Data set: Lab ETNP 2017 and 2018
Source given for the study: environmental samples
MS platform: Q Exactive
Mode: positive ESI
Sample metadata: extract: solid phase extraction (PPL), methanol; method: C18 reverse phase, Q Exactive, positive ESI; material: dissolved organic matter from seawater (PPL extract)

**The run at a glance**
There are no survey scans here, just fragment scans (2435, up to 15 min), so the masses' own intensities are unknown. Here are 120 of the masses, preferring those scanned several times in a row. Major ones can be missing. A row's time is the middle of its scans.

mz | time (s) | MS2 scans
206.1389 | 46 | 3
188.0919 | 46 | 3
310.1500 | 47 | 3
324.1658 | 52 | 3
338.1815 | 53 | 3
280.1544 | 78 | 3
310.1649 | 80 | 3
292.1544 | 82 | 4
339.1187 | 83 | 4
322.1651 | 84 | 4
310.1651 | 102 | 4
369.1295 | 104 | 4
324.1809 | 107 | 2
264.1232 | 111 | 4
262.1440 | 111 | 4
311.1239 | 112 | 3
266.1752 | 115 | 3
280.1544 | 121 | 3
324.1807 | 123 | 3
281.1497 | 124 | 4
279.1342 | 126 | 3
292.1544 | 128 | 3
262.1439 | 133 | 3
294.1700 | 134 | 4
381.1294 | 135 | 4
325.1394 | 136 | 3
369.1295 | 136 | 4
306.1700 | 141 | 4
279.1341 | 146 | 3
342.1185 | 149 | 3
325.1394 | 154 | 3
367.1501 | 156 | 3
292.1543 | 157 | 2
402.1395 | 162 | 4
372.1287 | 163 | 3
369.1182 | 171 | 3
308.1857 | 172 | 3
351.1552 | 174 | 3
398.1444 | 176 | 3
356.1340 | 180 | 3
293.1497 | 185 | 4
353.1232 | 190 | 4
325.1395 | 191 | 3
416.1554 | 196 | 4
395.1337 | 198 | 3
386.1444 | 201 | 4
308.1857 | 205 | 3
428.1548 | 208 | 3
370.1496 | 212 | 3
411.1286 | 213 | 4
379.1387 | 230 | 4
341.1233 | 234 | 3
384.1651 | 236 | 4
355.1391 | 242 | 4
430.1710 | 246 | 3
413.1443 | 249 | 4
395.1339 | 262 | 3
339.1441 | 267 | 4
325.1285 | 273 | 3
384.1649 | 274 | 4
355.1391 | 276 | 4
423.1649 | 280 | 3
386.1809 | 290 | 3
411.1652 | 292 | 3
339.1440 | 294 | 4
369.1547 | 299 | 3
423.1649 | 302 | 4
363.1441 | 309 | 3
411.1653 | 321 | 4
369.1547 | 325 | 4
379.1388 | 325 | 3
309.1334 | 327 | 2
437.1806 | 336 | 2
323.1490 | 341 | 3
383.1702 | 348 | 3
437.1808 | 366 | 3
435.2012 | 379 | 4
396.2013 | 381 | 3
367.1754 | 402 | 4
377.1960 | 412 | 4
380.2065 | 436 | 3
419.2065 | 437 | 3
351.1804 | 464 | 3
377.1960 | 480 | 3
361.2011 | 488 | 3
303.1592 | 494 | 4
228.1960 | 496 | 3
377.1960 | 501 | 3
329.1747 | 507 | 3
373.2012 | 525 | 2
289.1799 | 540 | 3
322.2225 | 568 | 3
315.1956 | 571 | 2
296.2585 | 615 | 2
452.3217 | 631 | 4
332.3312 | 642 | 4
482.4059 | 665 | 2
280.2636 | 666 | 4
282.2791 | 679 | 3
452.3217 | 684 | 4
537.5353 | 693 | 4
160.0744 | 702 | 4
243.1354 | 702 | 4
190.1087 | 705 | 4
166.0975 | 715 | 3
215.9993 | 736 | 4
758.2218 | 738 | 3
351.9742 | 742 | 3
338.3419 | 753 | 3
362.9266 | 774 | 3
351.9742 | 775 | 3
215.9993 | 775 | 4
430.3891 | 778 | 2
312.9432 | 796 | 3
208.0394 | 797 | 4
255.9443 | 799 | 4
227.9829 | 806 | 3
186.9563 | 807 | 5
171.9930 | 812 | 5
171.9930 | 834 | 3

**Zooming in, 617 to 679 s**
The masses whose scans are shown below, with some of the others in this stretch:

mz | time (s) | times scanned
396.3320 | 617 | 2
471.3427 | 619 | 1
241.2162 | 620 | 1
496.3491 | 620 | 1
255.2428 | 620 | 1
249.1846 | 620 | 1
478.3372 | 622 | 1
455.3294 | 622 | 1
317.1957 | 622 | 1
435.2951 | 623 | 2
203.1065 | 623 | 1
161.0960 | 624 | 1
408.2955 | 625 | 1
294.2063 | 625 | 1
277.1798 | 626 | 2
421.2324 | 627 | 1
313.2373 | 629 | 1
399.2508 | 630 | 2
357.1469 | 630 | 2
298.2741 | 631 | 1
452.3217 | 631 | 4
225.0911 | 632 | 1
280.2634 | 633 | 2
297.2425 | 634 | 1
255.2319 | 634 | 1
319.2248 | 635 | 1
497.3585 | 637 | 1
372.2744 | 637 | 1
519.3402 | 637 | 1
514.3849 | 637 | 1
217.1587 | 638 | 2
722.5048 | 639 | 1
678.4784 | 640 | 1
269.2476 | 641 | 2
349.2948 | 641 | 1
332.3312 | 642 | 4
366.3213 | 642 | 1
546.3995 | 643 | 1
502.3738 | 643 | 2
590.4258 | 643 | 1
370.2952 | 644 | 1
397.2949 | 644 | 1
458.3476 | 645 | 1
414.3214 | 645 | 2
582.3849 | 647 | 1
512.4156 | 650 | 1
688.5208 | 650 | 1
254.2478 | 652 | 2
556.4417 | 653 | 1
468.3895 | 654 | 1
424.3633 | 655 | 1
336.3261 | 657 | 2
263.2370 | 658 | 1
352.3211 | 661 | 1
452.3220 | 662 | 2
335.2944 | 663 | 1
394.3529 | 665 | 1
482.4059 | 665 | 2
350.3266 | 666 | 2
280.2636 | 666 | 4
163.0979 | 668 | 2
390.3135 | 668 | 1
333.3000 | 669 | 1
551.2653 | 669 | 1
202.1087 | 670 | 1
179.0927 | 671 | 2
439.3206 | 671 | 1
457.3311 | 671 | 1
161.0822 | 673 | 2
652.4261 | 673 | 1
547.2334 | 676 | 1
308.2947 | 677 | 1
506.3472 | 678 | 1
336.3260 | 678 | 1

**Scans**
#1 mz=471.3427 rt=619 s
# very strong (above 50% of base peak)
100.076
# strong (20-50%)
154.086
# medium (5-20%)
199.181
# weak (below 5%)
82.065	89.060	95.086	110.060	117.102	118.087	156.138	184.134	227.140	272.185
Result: Ion formula probably C25H47N2O6+. This ion alone may not settle the call. Confidence 0.77.
Peak assignments: 199.181 C11H23N2O+ | 154.086 C8H12NO2+ | 100.076 C5H10NO+

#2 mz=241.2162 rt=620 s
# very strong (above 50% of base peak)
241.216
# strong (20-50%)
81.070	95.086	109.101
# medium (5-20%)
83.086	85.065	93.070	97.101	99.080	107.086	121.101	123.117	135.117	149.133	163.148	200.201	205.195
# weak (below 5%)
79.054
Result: C15H29O2+; most likely C15H28O2 as [M+H]+. No structure assigned. Confidence 0.88.
Peak assignments: 241.216 C15H29O2+ precursor | 205.195 C15H25+ (2 H2O lost) | 163.148 C12H19+ | 123.117 C9H15+ | 121.101 C9H13+ | 109.101 C8H13+ | 107.086 C8H11+ | 99.080 C6H11O+ | 97.101 C7H13+ | 95.086 C7H11+ | 93.070 C7H9+ | 85.065 C5H9O+ | 83.086 C6H11+ | 81.070 C6H9+ | 79.054 C6H7+

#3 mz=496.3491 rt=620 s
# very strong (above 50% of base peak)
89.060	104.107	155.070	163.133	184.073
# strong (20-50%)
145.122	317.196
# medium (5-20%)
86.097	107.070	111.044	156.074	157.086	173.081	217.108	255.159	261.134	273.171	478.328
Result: Low-mass fragments fit 173.081 C8H13O4+, 163.133 C8H19O3+, 157.086 C8H13O3+, 155.070 C8H11O3+, 145.122 C8H17O2+, 111.044 C6H7O2+, 107.070 C4H11O3+, 104.107 C5H14NO+, 89.060 C4H9O2+, 86.097 C5H12N+. Often a marker: 104.107 (choline), 89.060 (polyethylene glycol unit); isomers are possible.

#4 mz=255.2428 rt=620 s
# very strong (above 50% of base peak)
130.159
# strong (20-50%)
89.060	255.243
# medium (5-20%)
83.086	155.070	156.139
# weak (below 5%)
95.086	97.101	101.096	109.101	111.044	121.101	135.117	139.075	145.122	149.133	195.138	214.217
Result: C15H31N2O+; most likely C15H30N2O as [M+H]+. No structure assigned. Confidence 0.75.
Peak assignments: 255.243 C15H31N2O+ precursor | 214.217 C13H28NO+ (C2H3N lost) | 156.139 C9H18NO+ (C6H13N lost) | 130.159 C8H20N+ | 101.096 C6H13O+ | 83.086 C6H11+

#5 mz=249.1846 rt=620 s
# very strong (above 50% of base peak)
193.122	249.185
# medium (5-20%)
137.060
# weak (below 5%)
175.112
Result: Likely 3',5'-Bis(tert-butyl)-4'-hydroxyacetophenone, CC(=O)c1cc(C(C)(C)C)c(O)c(C(C)(C)C)c1 (C16H24O2, [M+H]+). Confidence 0.86.
Peak assignments: 249.185 C16H25O2+ precursor | 193.122 C12H17O2+ (C4H8 lost) | 137.060 C8H9O2+
Candidates for C16H24O2 [M+H]+, with the chance of each: 0.86 3',5'-Bis(tert-butyl)-4'-hydroxyacetophenone, CC(=O)c1cc(C(C)(C)C)c(O)c(C(C)(C)C)c1 | 0.04 1-(3,5-dibutyl-4-hydroxyphenyl)ethanone, CCCCc1cc(C(C)=O)cc(CCCC)c1O | 0.10 none of these

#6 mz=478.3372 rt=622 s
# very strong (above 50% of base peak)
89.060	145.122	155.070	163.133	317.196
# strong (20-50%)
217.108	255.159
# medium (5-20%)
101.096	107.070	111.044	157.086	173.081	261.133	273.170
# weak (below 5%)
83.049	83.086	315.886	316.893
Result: C24H48NO8+; most likely C24H44O8 as [M+NH4]+. No structure assigned. Confidence 0.87.
Peak assignments: 317.196 C16H29O6+ | 273.170 C14H25O5+ | 261.133 C12H21O6+ | 255.159 C14H23O4+ | 217.108 C10H17O5+ | 173.081 C8H13O4+ | 163.133 C8H19O3+ | 157.086 C8H13O3+ | 155.070 C8H11O3+ | 145.122 C8H17O2+ | 111.044 C6H7O2+ | 107.070 C4H11O3+ | 101.096 C6H13O+ | 89.060 C4H9O2+

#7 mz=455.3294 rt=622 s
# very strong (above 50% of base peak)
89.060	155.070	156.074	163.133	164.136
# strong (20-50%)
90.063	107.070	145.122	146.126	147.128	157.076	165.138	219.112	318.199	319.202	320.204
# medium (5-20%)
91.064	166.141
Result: Low-mass fragments fit 163.133 C8H19O3+, 155.070 C8H11O3+, 145.122 C8H17O2+, 107.070 C4H11O3+, 89.060 C4H9O2+. Often a marker: 89.060 (polyethylene glycol unit); isomers are possible.

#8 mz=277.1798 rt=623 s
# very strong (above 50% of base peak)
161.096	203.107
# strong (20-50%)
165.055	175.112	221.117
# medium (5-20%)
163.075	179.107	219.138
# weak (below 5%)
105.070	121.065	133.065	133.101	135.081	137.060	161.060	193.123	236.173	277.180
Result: Composition C17H25O3+; not identified further. Confidence 1.00.
Peak assignments: 277.180 C17H25O3+ precursor | 221.117 C13H17O3+ (C4H8 lost) | 219.138 C14H19O2+ (C3H6O lost) | 203.107 C13H15O2+ (C4H10O lost) | 179.107 C11H15O2+ (C6H10O lost) | 175.112 C12H15O+ | 165.055 C9H9O3+ | 163.075 C10H11O2+ | 161.096 C11H13O+ | 161.060 C10H9O2+

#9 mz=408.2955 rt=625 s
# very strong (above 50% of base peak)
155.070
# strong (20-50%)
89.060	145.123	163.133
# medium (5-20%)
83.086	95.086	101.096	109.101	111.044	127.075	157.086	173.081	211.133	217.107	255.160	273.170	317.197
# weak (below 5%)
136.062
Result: C20H42NO7+; most likely C20H38O7 as [M+NH4]+. No structure assigned. Confidence 0.98.
Peak assignments: 217.107 C10H17O5+ | 211.133 C12H19O3+ | 173.081 C8H13O4+ | 163.133 C8H19O3+ | 157.086 C8H13O3+ | 155.070 C8H11O3+ | 145.123 C8H17O2+ | 127.075 C7H11O2+ | 111.044 C6H7O2+ | 109.101 C8H13+ | 101.096 C6H13O+ | 95.086 C7H11+ | 89.060 C4H9O2+ | 83.086 C6H11+
Candidates for C20H38O7 [M+NH4]+, with the chance of each: 0.20 CCCCOCCOCCOC(=O)CCCCC(=O)OCCOCCCC (in silico) | 0.80 none of these

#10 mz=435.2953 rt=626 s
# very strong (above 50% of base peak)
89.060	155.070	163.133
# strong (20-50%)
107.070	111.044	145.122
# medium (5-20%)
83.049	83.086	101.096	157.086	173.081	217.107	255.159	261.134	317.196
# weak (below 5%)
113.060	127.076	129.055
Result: Bis[2-(2-butoxyethoxy)ethyl] hexandioate, C22H42O8, [M+H]+, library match (level 2). SMILES CCCCOCCOCCOC(=O)CCCCC(=O)OCCOCCOCCCC.
Peak assignments: 317.196 C16H29O6+ | 261.134 C12H21O6+ | 217.107 C10H17O5+ | 173.081 C8H13O4+ | 163.133 C8H19O3+ | 157.086 C8H13O3+ | 155.070 C8H11O3+ | 145.122 C8H17O2+ | 129.055 C6H9O3+ | 127.076 C7H11O2+ | 113.060 C6H9O2+ | 111.044 C6H7O2+ | 107.070 C4H11O3+ | 101.096 C6H13O+ | 89.060 C4H9O2+ | 83.086 C6H11+ | 83.049 C5H7O+

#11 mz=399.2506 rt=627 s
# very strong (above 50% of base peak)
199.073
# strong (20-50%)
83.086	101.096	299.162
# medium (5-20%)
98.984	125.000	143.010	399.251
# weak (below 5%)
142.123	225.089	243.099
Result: Neutral formula C18H39O7P ([M+H]+); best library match Tri(butoxyethyl)phosphate, SMILES C(COP(=O)(OCCOCCCC)OCCOCCCC)OCCCC.
Peak assignments: 399.251 C18H40O7P+ precursor | 299.162 C12H28O6P+ | 243.099 C8H20O6P+ | 225.089 C8H18O5P+ | 199.073 C6H16O5P+ | 143.010 C2H8O5P+ | 125.000 C2H6O4P+ | 101.096 C6H13O+ | 98.984 H4O4P+ | 83.086 C6H11+

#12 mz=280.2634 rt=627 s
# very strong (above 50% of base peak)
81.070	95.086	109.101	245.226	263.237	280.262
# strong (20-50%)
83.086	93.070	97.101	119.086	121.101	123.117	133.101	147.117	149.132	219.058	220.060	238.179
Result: Composition C18H34NO+; not identified further. Confidence 0.99.
Peak assignments: 280.262 C18H34NO+ precursor | 263.237 C18H31O+ (NH3 lost) | 245.226 C18H29+ (H2O + NH3 lost) | 149.132 C11H17+ | 147.117 C11H15+ | 133.101 C10H13+ | 123.117 C9H15+ | 121.101 C9H13+ | 119.086 C9H11+ | 109.101 C8H13+ | 97.101 C7H13+ | 95.086 C7H11+ | 93.070 C7H9+ | 83.086 C6H11+ | 81.070 C6H9+

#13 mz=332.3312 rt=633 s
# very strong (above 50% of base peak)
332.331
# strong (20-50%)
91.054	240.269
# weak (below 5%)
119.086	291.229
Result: Benzyl-dimethyl-tetradecylammonium, CCCCCCCCCCCCCC[N+](C)(C)Cc1ccccc1 or a close isomer (C23H42N, [M]+). Confidence 0.99.
Peak assignments: 332.331 C23H42N+ precursor | 240.269 C16H34N+ (C7H8 lost) | 91.054 C7H7+

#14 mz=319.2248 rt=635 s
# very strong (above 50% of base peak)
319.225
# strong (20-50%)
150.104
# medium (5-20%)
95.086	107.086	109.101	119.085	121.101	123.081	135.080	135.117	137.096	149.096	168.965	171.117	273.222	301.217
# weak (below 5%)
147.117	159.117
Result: Composition C18H32NaO3+; not identified further. This ion alone may not settle the call. Confidence 0.96.
Peak assignments: 319.225 C18H32NaO3+ precursor | 171.117 C13H15+ | 159.117 C12H15+ | 150.104 C10H14O+• | 149.096 C10H13O+ | 147.117 C11H15+ | 137.096 C9H13O+ | 135.117 C10H15+ | 135.080 C9H11O+ | 123.081 C8H11O+ | 121.101 C9H13+ | 119.085 C9H11+ | 109.101 C8H13+ | 107.086 C8H11+ | 95.086 C7H11+

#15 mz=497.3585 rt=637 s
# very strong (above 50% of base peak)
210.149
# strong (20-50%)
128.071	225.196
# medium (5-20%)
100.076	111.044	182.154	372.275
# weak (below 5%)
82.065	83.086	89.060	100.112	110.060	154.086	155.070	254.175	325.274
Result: Ion formula probably C27H49N2O6+. Confidence 0.56.
Peak assignments: 372.275 C20H38NO5+ | 325.274 C20H37O3+ | 225.196 C13H25N2O+ | 210.149 C12H20NO2+ | 182.154 C11H20NO+ | 128.071 C6H10NO2+ | 111.044 C6H7O2+ | 100.076 C5H10NO+

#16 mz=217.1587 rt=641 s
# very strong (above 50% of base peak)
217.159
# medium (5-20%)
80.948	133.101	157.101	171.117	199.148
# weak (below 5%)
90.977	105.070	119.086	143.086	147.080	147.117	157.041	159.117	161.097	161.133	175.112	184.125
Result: Composition C15H21O+; not identified further. Confidence 1.00.
Peak assignments: 217.159 C15H21O+ precursor | 199.148 C15H19+ (H2O lost) | 184.125 C14H16+• | 175.112 C12H15O+ (C3H6 lost) | 171.117 C13H15+ (C2H6O lost) | 161.133 C12H17+ (C3H4O lost) | 161.097 C11H13O+ (C4H8 lost) | 159.117 C12H15+ (C3H6O lost) | 157.101 C12H13+ (C3H8O lost) | 147.117 C11H15+ (C4H6O lost) | 147.080 C10H11O+ (C5H10 lost) | 143.086 C11H11+ (C4H10O lost) | 133.101 C10H13+ (C5H8O lost) | 119.086 C9H11+ (C6H10O lost) | 105.070 C8H9+

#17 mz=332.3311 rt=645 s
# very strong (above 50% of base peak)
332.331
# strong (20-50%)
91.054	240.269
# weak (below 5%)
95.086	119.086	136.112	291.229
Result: Composition C23H42N+; not identified further. Confidence 1.00.
Peak assignments: 332.331 C23H42N+ precursor | 240.269 C16H34N+ (C7H8 lost) | 91.054 C7H7+

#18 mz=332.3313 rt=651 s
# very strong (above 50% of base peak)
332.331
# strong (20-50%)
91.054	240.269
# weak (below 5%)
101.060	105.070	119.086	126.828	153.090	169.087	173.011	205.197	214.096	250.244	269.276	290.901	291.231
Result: Benzyl-dimethyl-tetradecylammonium, CCCCCCCCCCCCCC[N+](C)(C)Cc1ccccc1 or a close isomer (C23H42N, [M]+). Confidence 0.97.
Peak assignments: 332.331 C23H42N+ precursor | 240.269 C16H34N+ (C7H8 lost) | 119.086 C9H11+ | 91.054 C7H7+

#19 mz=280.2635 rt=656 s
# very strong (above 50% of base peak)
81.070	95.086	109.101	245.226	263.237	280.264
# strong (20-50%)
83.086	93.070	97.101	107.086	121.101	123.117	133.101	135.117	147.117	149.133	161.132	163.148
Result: Composition C18H34NO+; not identified further. Confidence 0.99. Likely class: Fatty Acyls.
Peak assignments: 280.264 C18H34NO+ precursor | 263.237 C18H31O+ (NH3 lost) | 245.226 C18H29+ (H2O + NH3 lost) | 163.148 C12H19+ | 149.133 C11H17+ | 147.117 C11H15+ | 135.117 C10H15+ | 133.101 C10H13+ | 123.117 C9H15+ | 121.101 C9H13+ | 109.101 C8H13+ | 107.086 C8H11+ | 97.101 C7H13+ | 95.086 C7H11+ | 93.070 C7H9+ | 83.086 C6H11+ | 81.070 C6H9+

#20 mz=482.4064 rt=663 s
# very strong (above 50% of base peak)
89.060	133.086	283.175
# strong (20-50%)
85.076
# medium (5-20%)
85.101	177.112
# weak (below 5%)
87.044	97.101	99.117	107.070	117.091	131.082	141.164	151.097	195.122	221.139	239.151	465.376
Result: C25H56NO7+; most likely C25H52O7 as [M+NH4]+. No structure assigned. Confidence 0.97.
Peak assignments: 283.175 C12H27O7+ | 195.122 C8H19O5+ | 85.101 C6H13+

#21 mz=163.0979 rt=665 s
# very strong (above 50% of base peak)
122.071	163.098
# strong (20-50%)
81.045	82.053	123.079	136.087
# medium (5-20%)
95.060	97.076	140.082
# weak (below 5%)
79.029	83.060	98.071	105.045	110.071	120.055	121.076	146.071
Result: Composition C8H11N4+; not identified further. Confidence 1.00.
Peak assignments: 163.098 C8H11N4+ precursor | 136.087 C7H10N3+ (HCN lost) | 123.079 C6H9N3+• | 122.071 C6H8N3+ (C2H3N lost) | 97.076 C5H9N2+ (C3H2N2 lost) | 95.060 C5H7N2+ (C3H4N2 lost) | 81.045 C4H5N2+ (C4H6N2 lost)

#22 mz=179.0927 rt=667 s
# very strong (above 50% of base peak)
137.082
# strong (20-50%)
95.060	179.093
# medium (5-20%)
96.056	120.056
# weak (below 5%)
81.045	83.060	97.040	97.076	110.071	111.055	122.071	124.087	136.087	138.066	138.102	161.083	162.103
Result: Composition C8H11N4O+; not identified further. Confidence 1.00.
Peak assignments: 179.093 C8H11N4O+ precursor | 138.066 C6H8N3O+ (C2H3N lost) | 137.082 C6H9N4+ (C2H2O lost) | 120.056 C6H6N3+ (C2H5NO lost) | 110.071 C5H8N3+ (C3H3NO lost) | 97.040 C4H5N2O+ (C4H6N2 lost) | 96.056 C4H6N3+ (C4H5NO lost) | 95.060 C5H7N2+ (C3H4N2O lost)

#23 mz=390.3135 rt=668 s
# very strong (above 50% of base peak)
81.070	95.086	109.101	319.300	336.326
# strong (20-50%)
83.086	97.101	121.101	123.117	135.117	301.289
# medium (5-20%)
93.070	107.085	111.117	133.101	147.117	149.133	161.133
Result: Low-mass fragments fit 161.133 C12H17+, 149.133 C11H17+, 147.117 C11H15+, 135.117 C10H15+, 133.101 C10H13+, 123.117 C9H15+, 121.101 C9H13+, 111.117 C8H15+, 109.101 C8H13+, 107.085 C8H11+, 97.101 C7H13+, 95.086 C7H11+, 93.070 C7H9+, 83.086 C6H11+, 81.070 C6H9+.

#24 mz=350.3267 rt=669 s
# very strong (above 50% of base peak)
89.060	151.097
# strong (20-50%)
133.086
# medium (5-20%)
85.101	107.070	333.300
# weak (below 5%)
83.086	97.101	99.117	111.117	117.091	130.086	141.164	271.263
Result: [M+NH4]+ of C19H40O4; a weak lead is 2-[2-(2-tridecoxyethoxy)ethoxy]ethanol, CCCCCCCCCCCCCOCCOCCOCCO or something close to it. Confidence 0.56.
Peak assignments: 333.300 C19H41O4+ (NH3 lost) | 151.097 C6H15O4+ | 107.070 C4H11O3+ | 85.101 C6H13+

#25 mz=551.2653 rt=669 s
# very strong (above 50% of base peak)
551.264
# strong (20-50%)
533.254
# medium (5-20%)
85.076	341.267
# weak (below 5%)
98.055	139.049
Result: C33H35N4O4+; most likely C33H34N4O4 as [M+H]+. No structure assigned. A better scan would help confirm this. Confidence 0.75.
Peak assignments: 551.264 C33H35N4O4+ precursor | 533.254 C33H33N4O3+ (H2O lost) | 85.076 C4H9N2+

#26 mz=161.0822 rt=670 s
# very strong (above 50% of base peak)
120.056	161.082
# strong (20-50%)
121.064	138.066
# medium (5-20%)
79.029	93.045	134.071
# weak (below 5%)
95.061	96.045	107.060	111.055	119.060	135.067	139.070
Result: Composition C8H9N4+; not identified further. Confidence 1.00.
Peak assignments: 161.082 C8H9N4+ precursor | 134.071 C7H8N3+ (HCN lost) | 121.064 C6H7N3+• | 120.056 C6H6N3+ (C2H3N lost) | 93.045 C5H5N2+ (C3H4N2 lost) | 79.029 C4H3N2+ (C4H6N2 lost)

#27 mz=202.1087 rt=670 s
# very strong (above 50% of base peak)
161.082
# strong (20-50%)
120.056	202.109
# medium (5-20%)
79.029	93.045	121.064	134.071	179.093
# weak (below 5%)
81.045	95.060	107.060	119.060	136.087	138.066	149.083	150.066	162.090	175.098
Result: Composition C10H12N5+; not identified further. Confidence 0.99.
Peak assignments: 202.109 C10H12N5+ precursor | 161.082 C8H9N4+ (C2H3N lost) | 134.071 C7H8N3+ (C3H4N2 lost) | 120.056 C6H6N3+ (C4H6N2 lost) | 93.045 C5H5N2+ | 79.029 C4H3N2+

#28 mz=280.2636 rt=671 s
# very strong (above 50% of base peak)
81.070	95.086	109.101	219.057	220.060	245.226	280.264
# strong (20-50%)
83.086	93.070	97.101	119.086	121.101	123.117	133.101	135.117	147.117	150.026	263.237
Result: Composition C18H34NO+; not identified further. Confidence 0.90.
Peak assignments: 280.264 C18H34NO+ precursor | 263.237 C18H31O+ (NH3 lost) | 245.226 C18H29+ (H2O + NH3 lost) | 147.117 C11H15+ | 135.117 C10H15+ | 133.101 C10H13+ | 123.117 C9H15+ | 121.101 C9H13+ | 119.086 C9H11+ | 109.101 C8H13+ | 97.101 C7H13+ | 95.086 C7H11+ | 93.070 C7H9+ | 83.086 C6H11+ | 81.070 C6H9+

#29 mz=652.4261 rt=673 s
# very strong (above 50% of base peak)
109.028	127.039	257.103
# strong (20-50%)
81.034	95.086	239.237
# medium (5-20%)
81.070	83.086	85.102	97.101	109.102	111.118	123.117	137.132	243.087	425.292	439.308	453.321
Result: [M+NH4]+ of C32H58O12; a weak lead is Ustilipid D2, CCCCCCCCCCCCCCCC(=O)OC1C(O)C(COC(C)=O)OC(OCC(O)C(O)CO)C1OC(=O)C(C)C or something close to it. Confidence 0.52.
Peak assignments: 257.103 C12H17O6+ | 243.087 C11H15O6+ | 239.237 C16H31O+ | 137.132 C10H17+ | 127.039 C6H7O3+ | 123.117 C9H15+ | 111.118 C8H15+ | 109.102 C8H13+ | 109.028 C6H5O2+ | 97.101 C7H13+ | 95.086 C7H11+ | 85.102 C6H13+ | 83.086 C6H11+ | 81.070 C6H9+ | 81.034 C5H5O+

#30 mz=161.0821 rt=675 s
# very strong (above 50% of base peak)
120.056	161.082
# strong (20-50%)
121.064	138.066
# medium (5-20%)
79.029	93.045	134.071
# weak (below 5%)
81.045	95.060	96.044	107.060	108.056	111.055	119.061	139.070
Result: Composition C8H9N4+; not identified further. Confidence 1.00.
Peak assignments: 161.082 C8H9N4+ precursor | 134.071 C7H8N3+ (HCN lost) | 121.064 C6H7N3+• | 120.056 C6H6N3+ (C2H3N lost) | 93.045 C5H5N2+ (C3H4N2 lost) | 79.029 C4H3N2+ (C4H6N2 lost)

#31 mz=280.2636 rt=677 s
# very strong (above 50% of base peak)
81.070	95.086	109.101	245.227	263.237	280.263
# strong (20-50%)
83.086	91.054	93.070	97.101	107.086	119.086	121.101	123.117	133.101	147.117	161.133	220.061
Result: Composition C18H34NO+; not identified further. Confidence 0.99.
Peak assignments: 280.263 C18H34NO+ precursor | 263.237 C18H31O+ (NH3 lost) | 245.227 C18H29+ (H2O + NH3 lost) | 147.117 C11H15+ | 133.101 C10H13+ | 123.117 C9H15+ | 121.101 C9H13+ | 119.086 C9H11+ | 109.101 C8H13+ | 107.086 C8H11+ | 97.101 C7H13+ | 95.086 C7H11+ | 93.070 C7H9+ | 91.054 C7H7+ | 83.086 C6H11+ | 81.070 C6H9+

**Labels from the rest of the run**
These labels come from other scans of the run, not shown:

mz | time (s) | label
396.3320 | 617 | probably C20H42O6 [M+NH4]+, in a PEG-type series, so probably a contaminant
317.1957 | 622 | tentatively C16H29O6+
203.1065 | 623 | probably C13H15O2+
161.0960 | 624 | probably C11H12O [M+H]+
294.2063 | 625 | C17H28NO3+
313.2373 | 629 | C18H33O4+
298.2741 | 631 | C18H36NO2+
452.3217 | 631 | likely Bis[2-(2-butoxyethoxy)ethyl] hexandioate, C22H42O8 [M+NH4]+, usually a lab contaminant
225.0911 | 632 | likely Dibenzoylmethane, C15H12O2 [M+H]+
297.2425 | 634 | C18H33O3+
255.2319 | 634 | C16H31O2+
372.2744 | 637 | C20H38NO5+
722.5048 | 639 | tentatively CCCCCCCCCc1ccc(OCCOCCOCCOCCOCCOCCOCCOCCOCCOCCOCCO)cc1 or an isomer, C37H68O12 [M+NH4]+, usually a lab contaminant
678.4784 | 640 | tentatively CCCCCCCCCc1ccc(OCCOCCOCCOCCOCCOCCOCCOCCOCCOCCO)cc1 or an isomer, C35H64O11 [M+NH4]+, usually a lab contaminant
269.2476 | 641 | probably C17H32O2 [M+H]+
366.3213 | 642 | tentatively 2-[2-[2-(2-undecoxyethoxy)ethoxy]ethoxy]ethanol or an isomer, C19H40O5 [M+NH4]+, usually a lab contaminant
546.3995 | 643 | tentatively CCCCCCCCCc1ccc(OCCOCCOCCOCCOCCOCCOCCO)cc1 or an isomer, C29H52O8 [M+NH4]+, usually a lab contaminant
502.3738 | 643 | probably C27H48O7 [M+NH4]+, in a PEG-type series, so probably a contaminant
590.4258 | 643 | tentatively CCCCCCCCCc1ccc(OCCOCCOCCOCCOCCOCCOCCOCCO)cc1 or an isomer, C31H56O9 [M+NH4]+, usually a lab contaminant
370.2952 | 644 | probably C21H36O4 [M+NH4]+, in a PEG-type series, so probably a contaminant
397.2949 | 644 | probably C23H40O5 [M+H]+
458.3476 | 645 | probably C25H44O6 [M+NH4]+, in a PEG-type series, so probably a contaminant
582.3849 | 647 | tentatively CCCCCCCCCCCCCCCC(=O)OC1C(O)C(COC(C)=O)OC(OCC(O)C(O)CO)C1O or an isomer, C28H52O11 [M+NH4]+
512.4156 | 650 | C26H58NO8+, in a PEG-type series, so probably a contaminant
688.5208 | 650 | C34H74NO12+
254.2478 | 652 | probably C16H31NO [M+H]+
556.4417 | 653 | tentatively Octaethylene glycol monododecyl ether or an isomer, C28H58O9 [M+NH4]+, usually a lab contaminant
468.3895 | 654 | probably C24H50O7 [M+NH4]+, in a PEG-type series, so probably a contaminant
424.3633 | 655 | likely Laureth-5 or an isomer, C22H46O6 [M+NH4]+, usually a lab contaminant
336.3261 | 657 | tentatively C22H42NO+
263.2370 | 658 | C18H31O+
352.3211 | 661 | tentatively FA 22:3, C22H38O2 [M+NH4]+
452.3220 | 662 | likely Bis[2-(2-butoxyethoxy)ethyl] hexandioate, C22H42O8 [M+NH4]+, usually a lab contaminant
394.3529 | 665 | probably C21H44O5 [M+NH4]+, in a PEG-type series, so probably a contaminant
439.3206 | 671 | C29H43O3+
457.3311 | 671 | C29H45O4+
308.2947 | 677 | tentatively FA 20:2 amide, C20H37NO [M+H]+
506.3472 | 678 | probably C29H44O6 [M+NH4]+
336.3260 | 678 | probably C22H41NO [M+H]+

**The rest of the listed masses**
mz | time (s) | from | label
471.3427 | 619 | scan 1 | tentatively C25H47N2O6+
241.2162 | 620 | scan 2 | probably C15H28O2 [M+H]+
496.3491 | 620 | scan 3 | unassigned
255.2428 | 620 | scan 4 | probably C15H30N2O [M+H]+
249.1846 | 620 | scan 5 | likely 3',5'-Bis(tert-butyl)-4'-hydroxyacetophenone, C16H24O2 [M+H]+, usually a lab contaminant
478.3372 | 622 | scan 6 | probably C24H44O8 [M+NH4]+
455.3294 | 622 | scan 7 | unassigned
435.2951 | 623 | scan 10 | putatively Bis[2-(2-butoxyethoxy)ethyl] hexandioate, C22H42O8 [M+H]+, usually a lab contaminant
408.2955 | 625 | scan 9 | probably C20H38O7 [M+NH4]+
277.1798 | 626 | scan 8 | C17H25O3+
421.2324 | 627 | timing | probably [M+Na]+ of the molecule that gives 399.2508 (putatively Tri(butoxyethyl)phosphate), usually a lab contaminant
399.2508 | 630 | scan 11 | putatively Tri(butoxyethyl)phosphate, C18H39O7P [M+H]+, usually a lab contaminant
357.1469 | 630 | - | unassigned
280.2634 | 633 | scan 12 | C18H34NO+
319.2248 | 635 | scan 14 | probably C18H32NaO3+
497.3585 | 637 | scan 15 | tentatively C27H49N2O6+
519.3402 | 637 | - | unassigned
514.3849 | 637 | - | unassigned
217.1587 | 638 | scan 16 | C15H21O+
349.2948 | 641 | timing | probably [M+H]+ of the molecule that gives 366.3213 (C19H40O5), usually a lab contaminant
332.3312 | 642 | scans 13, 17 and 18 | Benzyl-dimethyl-tetradecylammonium or an isomer, C23H42N [M]+, usually a lab contaminant
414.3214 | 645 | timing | probably [M+NH4]+ of the molecule that gives 397.2949 (C23H40O5)
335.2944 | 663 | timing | probably [M+H]+ of the molecule that gives 352.3211 (tentatively FA 22:3)
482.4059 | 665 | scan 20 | probably C25H52O7 [M+NH4]+, in a PEG-type series, so probably a contaminant
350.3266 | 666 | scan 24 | tentatively 2-[2-(2-tridecoxyethoxy)ethoxy]ethanol or an isomer, C19H40O4 [M+NH4]+, usually a lab contaminant
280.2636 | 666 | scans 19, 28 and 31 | C18H34NO+
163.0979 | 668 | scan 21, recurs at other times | C8H11N4+ (perhaps background, or a peak's tail)
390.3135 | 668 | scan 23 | unassigned
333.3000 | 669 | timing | probably [M+H]+ of the molecule that gives 350.3266 (tentatively 2-[2-(2-tridecoxyethoxy)ethoxy]ethanol or an isomer), usually a lab contaminant
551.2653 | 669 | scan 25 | probably C33H34N4O4 [M+H]+
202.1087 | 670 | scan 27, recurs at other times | C10H12N5+ (perhaps background, or a peak's tail)
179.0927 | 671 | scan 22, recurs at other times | C8H11N4O+ (perhaps background, or a peak's tail)
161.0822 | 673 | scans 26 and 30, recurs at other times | C8H9N4+ (perhaps background, or a peak's tail)
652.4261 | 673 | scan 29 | tentatively Ustilipid D2 or an isomer, C32H58O12 [M+NH4]+
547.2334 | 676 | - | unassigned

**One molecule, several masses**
- At 630 s, 2 masses probably come from one molecule, putatively Tri(butoxyethyl)phosphate (C18H39O7P), usually a lab contaminant: 399.2508 [M+H]+ and 421.2324 [M+Na]+.
- At 642 s, 2 masses probably come from one molecule, tentatively 2-[2-[2-(2-undecoxyethoxy)ethoxy]ethoxy]ethanol or an isomer (C19H40O5), usually a lab contaminant: 366.3213 [M+NH4]+ and 349.2948 [M+H]+.
- At 644 s, 2 masses probably come from one molecule, C23H40O5: 397.2949 [M+H]+ and 414.3214 [M+NH4]+.
- At 661 s, 2 masses probably come from one molecule, tentatively FA 22:3 (C22H38O2): 352.3211 [M+NH4]+ and 335.2944 [M+H]+.
- At 666 s, 2 masses probably come from one molecule, tentatively 2-[2-(2-tridecoxyethoxy)ethoxy]ethanol or an isomer (C19H40O4), usually a lab contaminant: 350.3266 [M+NH4]+ and 333.3000 [M+H]+.